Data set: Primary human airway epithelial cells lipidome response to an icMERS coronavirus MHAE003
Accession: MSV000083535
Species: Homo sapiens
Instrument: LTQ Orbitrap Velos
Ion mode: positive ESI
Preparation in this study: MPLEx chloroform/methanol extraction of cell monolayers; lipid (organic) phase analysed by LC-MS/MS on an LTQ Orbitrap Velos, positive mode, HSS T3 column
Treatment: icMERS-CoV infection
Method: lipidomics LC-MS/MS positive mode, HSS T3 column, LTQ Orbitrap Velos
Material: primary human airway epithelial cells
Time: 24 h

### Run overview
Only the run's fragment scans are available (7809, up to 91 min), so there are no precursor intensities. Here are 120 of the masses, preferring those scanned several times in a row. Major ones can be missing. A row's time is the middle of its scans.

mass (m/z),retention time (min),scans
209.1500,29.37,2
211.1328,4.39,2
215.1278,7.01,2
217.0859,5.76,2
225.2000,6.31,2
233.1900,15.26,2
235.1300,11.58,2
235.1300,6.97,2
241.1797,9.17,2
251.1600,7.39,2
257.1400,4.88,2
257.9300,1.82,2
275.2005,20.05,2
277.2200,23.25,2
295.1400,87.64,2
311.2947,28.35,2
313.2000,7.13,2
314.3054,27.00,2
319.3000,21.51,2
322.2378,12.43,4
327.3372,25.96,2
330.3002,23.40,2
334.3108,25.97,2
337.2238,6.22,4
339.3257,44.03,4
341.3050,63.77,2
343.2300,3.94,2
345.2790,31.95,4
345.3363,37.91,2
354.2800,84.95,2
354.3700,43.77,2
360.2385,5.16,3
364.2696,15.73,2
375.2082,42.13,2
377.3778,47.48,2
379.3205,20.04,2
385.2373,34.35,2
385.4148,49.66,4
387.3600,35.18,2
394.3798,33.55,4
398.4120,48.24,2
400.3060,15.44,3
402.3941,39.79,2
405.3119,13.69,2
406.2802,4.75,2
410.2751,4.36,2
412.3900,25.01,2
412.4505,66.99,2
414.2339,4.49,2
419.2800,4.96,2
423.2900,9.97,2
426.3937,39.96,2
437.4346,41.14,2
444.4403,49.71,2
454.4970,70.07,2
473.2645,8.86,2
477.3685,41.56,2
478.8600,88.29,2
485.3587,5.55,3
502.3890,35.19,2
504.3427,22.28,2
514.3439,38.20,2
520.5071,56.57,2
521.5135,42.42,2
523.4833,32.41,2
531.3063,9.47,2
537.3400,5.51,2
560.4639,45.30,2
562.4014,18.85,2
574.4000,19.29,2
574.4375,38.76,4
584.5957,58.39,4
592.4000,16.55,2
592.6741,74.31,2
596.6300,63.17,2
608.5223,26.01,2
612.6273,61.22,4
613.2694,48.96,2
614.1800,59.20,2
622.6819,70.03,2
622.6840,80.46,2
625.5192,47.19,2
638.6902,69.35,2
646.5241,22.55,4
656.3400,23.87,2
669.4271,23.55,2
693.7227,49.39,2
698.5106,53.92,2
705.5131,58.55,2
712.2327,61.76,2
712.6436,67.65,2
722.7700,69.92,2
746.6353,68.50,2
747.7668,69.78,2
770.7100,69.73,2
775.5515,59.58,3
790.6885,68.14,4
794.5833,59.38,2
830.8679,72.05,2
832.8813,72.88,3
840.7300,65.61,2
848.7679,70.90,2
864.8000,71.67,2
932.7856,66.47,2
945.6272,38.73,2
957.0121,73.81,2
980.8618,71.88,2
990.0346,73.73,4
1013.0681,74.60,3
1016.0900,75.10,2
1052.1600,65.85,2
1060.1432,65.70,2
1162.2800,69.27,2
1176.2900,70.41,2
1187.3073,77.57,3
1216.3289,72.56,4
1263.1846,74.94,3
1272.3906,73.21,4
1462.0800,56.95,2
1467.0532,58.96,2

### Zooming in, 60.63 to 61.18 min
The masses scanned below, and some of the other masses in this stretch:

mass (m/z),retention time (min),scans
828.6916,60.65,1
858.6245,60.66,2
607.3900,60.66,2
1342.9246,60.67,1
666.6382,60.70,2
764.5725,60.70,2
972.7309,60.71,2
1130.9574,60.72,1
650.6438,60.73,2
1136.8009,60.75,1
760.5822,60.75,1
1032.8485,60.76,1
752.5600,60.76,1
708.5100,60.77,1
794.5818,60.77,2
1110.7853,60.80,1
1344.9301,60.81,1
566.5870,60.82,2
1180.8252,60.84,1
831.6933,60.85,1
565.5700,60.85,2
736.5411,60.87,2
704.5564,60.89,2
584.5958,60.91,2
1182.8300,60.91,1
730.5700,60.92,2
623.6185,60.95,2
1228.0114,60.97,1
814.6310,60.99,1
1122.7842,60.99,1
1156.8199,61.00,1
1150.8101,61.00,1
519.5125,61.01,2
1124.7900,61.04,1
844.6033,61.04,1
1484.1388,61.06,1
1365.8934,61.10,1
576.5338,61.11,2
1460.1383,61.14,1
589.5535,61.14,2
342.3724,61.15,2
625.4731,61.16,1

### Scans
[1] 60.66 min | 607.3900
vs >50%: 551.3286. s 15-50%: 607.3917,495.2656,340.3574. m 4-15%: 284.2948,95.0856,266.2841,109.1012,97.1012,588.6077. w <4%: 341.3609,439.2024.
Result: C38H56O4P+; most likely C38H55O4P as [M+H]+. No structure assigned. This scan alone may not settle the call.
Assigned peaks:
95.0856 = C7H11+
97.1012 = C7H13+
109.1012 = C8H13+
495.2656 = C30H40O4P+
551.3286 = C34H48O4P+
607.3917 = C38H56O4P+ precursor
Possible structures for C38H55O4P [M+H]+ (probability):
CC(C)(C)c1ccc(OP(=O)(Oc2ccc(C(C)(C)C)cc2C(C)(C)C)Oc2ccc(C(C)(C)C)cc2C(C)(C)C)cc1 (in silico) 11%
(2-tert-butylphenyl) bis(2,4-ditert-butylphenyl) phosphate, CC(C)(C)c1ccc(OP(=O)(Oc2ccccc2C(C)(C)C)Oc2ccc(C(C)(C)C)cc2C(C)(C)C)c(C(C)(C)C)c1 3%
not listed 86%

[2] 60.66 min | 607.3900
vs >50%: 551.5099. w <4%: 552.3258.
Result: Tentative composition C38H56O4P+. This scan alone may not settle the call.

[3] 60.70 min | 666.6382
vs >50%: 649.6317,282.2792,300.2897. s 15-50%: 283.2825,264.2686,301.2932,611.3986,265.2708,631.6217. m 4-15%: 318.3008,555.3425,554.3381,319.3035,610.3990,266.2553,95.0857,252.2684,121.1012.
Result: The ion is C42H84NO4+.

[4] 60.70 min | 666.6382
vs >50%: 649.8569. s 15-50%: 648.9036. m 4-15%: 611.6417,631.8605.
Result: Tentative composition C42H84NO4+. Much of the strong signal is not assigned to this ion.

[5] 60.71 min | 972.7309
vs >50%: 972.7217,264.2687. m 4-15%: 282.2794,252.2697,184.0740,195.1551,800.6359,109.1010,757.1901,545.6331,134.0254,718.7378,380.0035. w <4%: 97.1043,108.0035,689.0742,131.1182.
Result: [M+H]+ of Hex2Cer 42:2;O2, C54H101NO13.
Assigned peaks:
109.1010 = C8H13+
252.2697 = C17H34N+
264.2687 = C18H34N+
282.2794 = C18H36NO+

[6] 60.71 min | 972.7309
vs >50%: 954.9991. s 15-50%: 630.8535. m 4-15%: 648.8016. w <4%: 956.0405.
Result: The ion is C54H102NO13+. This scan alone may not settle the call. Much of the strong signal is not assigned to this ion.

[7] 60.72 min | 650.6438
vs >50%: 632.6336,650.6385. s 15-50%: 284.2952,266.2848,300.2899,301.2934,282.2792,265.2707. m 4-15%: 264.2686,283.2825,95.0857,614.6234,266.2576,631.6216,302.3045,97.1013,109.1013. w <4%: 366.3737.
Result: C42H83NO3, [M+H]+: Cer 18:1;O2/24:0 or an isomer (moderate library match). Compound class: ceramide.
Assigned peaks:
95.0857 = C7H11+
97.1013 = C7H13+
109.1013 = C8H13+
266.2848 = C18H36N+
284.2952 = C18H38NO+
302.3045 = C18H40NO2+
366.3737 = C24H48NO+
614.6234 = C42H80NO+
632.6336 = C42H82NO2+
650.6385 = C42H84NO3+ precursor

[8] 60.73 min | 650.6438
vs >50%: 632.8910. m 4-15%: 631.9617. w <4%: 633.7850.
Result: Tentative composition C42H84NO3+. Much of the strong signal is not assigned to this ion.

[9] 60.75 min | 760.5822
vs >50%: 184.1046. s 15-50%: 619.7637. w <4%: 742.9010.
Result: Tentative composition C42H83NO8P+. This scan alone may not settle the call. Much of the strong signal is not assigned to this ion.

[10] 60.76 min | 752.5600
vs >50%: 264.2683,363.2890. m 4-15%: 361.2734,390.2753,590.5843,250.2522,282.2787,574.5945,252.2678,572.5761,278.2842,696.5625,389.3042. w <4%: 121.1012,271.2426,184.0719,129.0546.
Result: Tentative composition C43H79NO7P+.
Assigned peaks:
250.2522 = C17H32N+
252.2678 = C17H34N+
264.2683 = C18H34N+
278.2842 = C19H36N+
282.2787 = C18H36NO+
361.2734 = C23H37O3+
363.2890 = C23H39O3+
389.3042 = C25H41O3+
390.2753 = C20H41NO4P+
572.5761 = C39H74NO+
574.5945 = C39H76NO+
590.5843 = C39H76NO2+

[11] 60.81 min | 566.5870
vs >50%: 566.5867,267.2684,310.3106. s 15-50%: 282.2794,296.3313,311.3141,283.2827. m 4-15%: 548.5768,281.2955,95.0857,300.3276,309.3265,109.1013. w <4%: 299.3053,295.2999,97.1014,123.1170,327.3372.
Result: C37H76NO2+; most likely C37H75NO2 as [M+H]+. No structure assigned.
Assigned peaks:
95.0857 = C7H11+
109.1013 = C8H13+
267.2684 = C18H35O+
282.2794 = C18H36NO+
295.2999 = C20H39O+
296.3313 = C20H42N+
300.3276 = C19H42NO+
310.3106 = C20H40NO+
548.5768 = C37H74NO+
566.5867 = C37H76NO2+ precursor

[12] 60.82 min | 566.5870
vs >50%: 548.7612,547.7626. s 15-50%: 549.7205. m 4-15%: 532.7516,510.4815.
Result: Tentative composition C37H76NO2+.

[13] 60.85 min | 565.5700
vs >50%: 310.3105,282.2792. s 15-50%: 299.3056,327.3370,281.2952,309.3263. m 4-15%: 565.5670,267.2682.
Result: [M+H]+ of C36H72N2O2; probably N-[2-(hexadecanoylamino)ethyl]octadecanamide, CCCCCCCCCCCCCCCCCC(=O)NCCNC(=O)CCCCCCCCCCCCCCC or a near isomer. Likely class: Fatty Acyls.
Assigned peaks:
267.2682 = C18H35O+
281.2952 = C18H37N2+
282.2792 = C18H36NO+
299.3056 = C18H39N2O+
309.3263 = C20H41N2+
310.3105 = C20H40NO+
327.3370 = C20H43N2O+
565.5670 = C36H73N2O2+ precursor

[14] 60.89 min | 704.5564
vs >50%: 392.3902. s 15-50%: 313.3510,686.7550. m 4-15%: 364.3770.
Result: [M+H]+ of PE O-34:1, C39H78NO7P. This scan alone may not settle the call.
Assigned peaks:
392.3902 = C26H50NO+

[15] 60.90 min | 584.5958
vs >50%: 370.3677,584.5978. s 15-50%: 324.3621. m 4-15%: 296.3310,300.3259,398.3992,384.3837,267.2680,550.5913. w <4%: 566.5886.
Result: Tentative composition C37H78NO3+.
Assigned peaks:
267.2680 = C18H35O+
296.3310 = C20H42N+
300.3259 = C19H42NO+
324.3621 = C22H46N+
370.3677 = C23H48NO2+
384.3837 = C24H50NO2+
398.3992 = C25H52NO2+
584.5978 = C37H78NO3+ precursor

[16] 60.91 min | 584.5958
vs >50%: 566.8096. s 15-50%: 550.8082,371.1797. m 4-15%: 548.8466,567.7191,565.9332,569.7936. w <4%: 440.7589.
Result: Tentative composition C37H78NO3+. This scan alone may not settle the call.

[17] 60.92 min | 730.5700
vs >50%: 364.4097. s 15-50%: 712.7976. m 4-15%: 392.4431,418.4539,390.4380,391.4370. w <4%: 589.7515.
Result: The ion is C41H81NO7P+. This scan alone may not settle the call.

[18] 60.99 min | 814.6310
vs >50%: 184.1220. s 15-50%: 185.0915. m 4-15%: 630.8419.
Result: Tentative composition C46H89NO8P+. This scan alone may not settle the call. Much of the strong signal is not assigned to this ion.

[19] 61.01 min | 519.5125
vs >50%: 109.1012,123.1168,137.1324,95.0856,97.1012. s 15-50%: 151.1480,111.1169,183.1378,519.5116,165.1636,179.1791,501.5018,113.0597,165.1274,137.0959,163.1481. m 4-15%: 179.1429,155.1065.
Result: C35H67O2+; most likely C35H66O2 as [M+H]+. No structure assigned.
Assigned peaks:
95.0856 = C7H11+
97.1012 = C7H13+
109.1012 = C8H13+
111.1169 = C8H15+
113.0597 = C6H9O2+
123.1168 = C9H15+
137.0959 = C9H13O+
137.1324 = C10H17+
151.1480 = C11H19+
155.1065 = C9H15O2+
163.1481 = C12H19+
165.1274 = C11H17O+
165.1636 = C12H21+
179.1429 = C12H19O+
179.1791 = C13H23+
183.1378 = C11H19O2+
501.5018 = C35H65O+
519.5116 = C35H67O2+ precursor
Possible structures for C35H66O2 [M+H]+ (probability):
CCCCCCCCCCCCCCCCCCCCCCCCCCCCCCC1=CC(C)OC1=O (in silico) 12%
not listed 88%

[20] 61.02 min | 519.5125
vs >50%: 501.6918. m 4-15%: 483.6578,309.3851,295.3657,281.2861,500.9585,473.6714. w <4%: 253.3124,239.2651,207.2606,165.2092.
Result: Tentative composition C35H67O2+. This scan alone may not settle the call. Much of the strong signal is not assigned to this ion.

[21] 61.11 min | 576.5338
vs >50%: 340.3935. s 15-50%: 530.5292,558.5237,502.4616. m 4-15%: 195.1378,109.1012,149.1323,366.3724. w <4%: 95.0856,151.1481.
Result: C37H70NO3+; most likely C37H69NO3 as [M+H]+. No structure assigned.
Assigned peaks:
109.1012 = C8H13+
149.1323 = C11H17+
195.1378 = C12H19O2+
340.3935 = C23H50N+
366.3724 = C24H48NO+
502.4616 = C33H60NO2+
530.5292 = C36H68NO+
558.5237 = C37H68NO2+

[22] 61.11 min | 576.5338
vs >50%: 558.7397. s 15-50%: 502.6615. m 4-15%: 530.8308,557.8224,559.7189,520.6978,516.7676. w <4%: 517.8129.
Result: The ion is C37H70NO3+. This scan alone may not settle the call.

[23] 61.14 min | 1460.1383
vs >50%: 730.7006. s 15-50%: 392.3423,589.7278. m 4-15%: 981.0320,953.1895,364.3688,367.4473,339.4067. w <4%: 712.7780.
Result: Tentative composition C82H161N2O14P2+. This ion alone may not settle the call. Much of the strong signal is not assigned to this ion.

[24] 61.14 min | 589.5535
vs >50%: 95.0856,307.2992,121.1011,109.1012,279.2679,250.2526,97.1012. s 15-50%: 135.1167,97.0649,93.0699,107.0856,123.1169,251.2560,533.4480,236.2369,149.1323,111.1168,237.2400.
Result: C39H73O3+; most likely C39H72O3 as [M+H]+. No structure assigned.
Assigned peaks:
93.0699 = C7H9+
95.0856 = C7H11+
97.0649 = C6H9O+
97.1012 = C7H13+
107.0856 = C8H11+
109.1012 = C8H13+
111.1168 = C8H15+
121.1011 = C9H13+
123.1169 = C9H15+
135.1167 = C10H15+
149.1323 = C11H17+
279.2679 = C19H35O+
307.2992 = C21H39O+

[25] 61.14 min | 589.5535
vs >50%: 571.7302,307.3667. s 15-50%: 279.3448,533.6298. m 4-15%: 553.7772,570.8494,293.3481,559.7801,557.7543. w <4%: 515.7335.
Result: The ion is C39H73O3+. This scan alone may not settle the call. Much of the strong signal is not assigned to this ion.

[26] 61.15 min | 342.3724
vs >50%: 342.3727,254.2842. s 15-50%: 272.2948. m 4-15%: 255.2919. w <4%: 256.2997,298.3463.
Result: The ion is C22H48NO+.
Assigned peaks:
254.2842 = C17H36N+
256.2997 = C17H38N+
272.2948 = C17H38NO+
342.3727 = C22H48NO+ precursor

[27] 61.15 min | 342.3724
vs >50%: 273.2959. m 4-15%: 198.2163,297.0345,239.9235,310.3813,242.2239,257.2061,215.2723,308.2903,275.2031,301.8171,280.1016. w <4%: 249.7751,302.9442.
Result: The ion is C22H48NO+. This scan alone may not settle the call. Much of the strong signal is not assigned to this ion.

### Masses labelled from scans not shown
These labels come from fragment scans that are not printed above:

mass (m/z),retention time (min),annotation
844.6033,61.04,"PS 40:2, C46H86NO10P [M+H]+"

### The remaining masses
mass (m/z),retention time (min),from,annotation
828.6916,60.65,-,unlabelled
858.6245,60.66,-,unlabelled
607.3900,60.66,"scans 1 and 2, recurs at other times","probably C38H55O4P [M+H]+ (perhaps background, or a peak's tail)"
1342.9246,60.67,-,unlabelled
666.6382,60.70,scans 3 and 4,probably C42H84NO4+
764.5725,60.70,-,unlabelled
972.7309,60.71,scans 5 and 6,"Hex2Cer 42:2;O2, C54H101NO13 [M+H]+"
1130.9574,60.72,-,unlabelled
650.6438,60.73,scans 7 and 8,"tentatively Cer 18:1;O2/24:0 or an isomer, C42H83NO3 [M+H]+"
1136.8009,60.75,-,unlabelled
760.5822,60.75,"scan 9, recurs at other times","tentatively C42H83NO8P+ (the spectrum may be mixed) (perhaps background, or a peak's tail)"
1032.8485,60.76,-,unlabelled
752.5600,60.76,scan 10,tentatively C43H79NO7P+
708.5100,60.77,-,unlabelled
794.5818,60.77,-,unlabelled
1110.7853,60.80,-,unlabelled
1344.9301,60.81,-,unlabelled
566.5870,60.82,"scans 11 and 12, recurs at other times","probably C37H75NO2 [M+H]+ (perhaps background, or a peak's tail)"
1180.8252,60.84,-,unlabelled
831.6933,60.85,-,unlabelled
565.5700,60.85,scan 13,"likely N-[2-(hexadecanoylamino)ethyl]octadecanamide or an isomer, C36H72N2O2 [M+H]+, usually a lab contaminant"
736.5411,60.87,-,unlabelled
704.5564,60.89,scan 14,"likely PE O-34:1, C39H78NO7P [M+H]+"
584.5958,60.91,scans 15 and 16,tentatively C37H78NO3+
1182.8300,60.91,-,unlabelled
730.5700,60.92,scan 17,probably C41H81NO7P+
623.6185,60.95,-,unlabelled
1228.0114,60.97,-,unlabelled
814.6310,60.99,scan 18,tentatively C46H89NO8P+ (the spectrum may be mixed)
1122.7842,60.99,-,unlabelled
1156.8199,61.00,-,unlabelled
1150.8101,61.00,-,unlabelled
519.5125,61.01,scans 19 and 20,probably C35H66O2 [M+H]+
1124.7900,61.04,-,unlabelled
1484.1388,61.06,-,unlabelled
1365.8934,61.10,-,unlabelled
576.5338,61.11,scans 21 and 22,probably C37H69NO3 [M+H]+
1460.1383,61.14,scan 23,tentatively C82H161N2O14P2+ (the spectrum may be mixed)
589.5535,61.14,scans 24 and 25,probably C39H72O3 [M+H]+
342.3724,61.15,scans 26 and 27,C22H48NO+
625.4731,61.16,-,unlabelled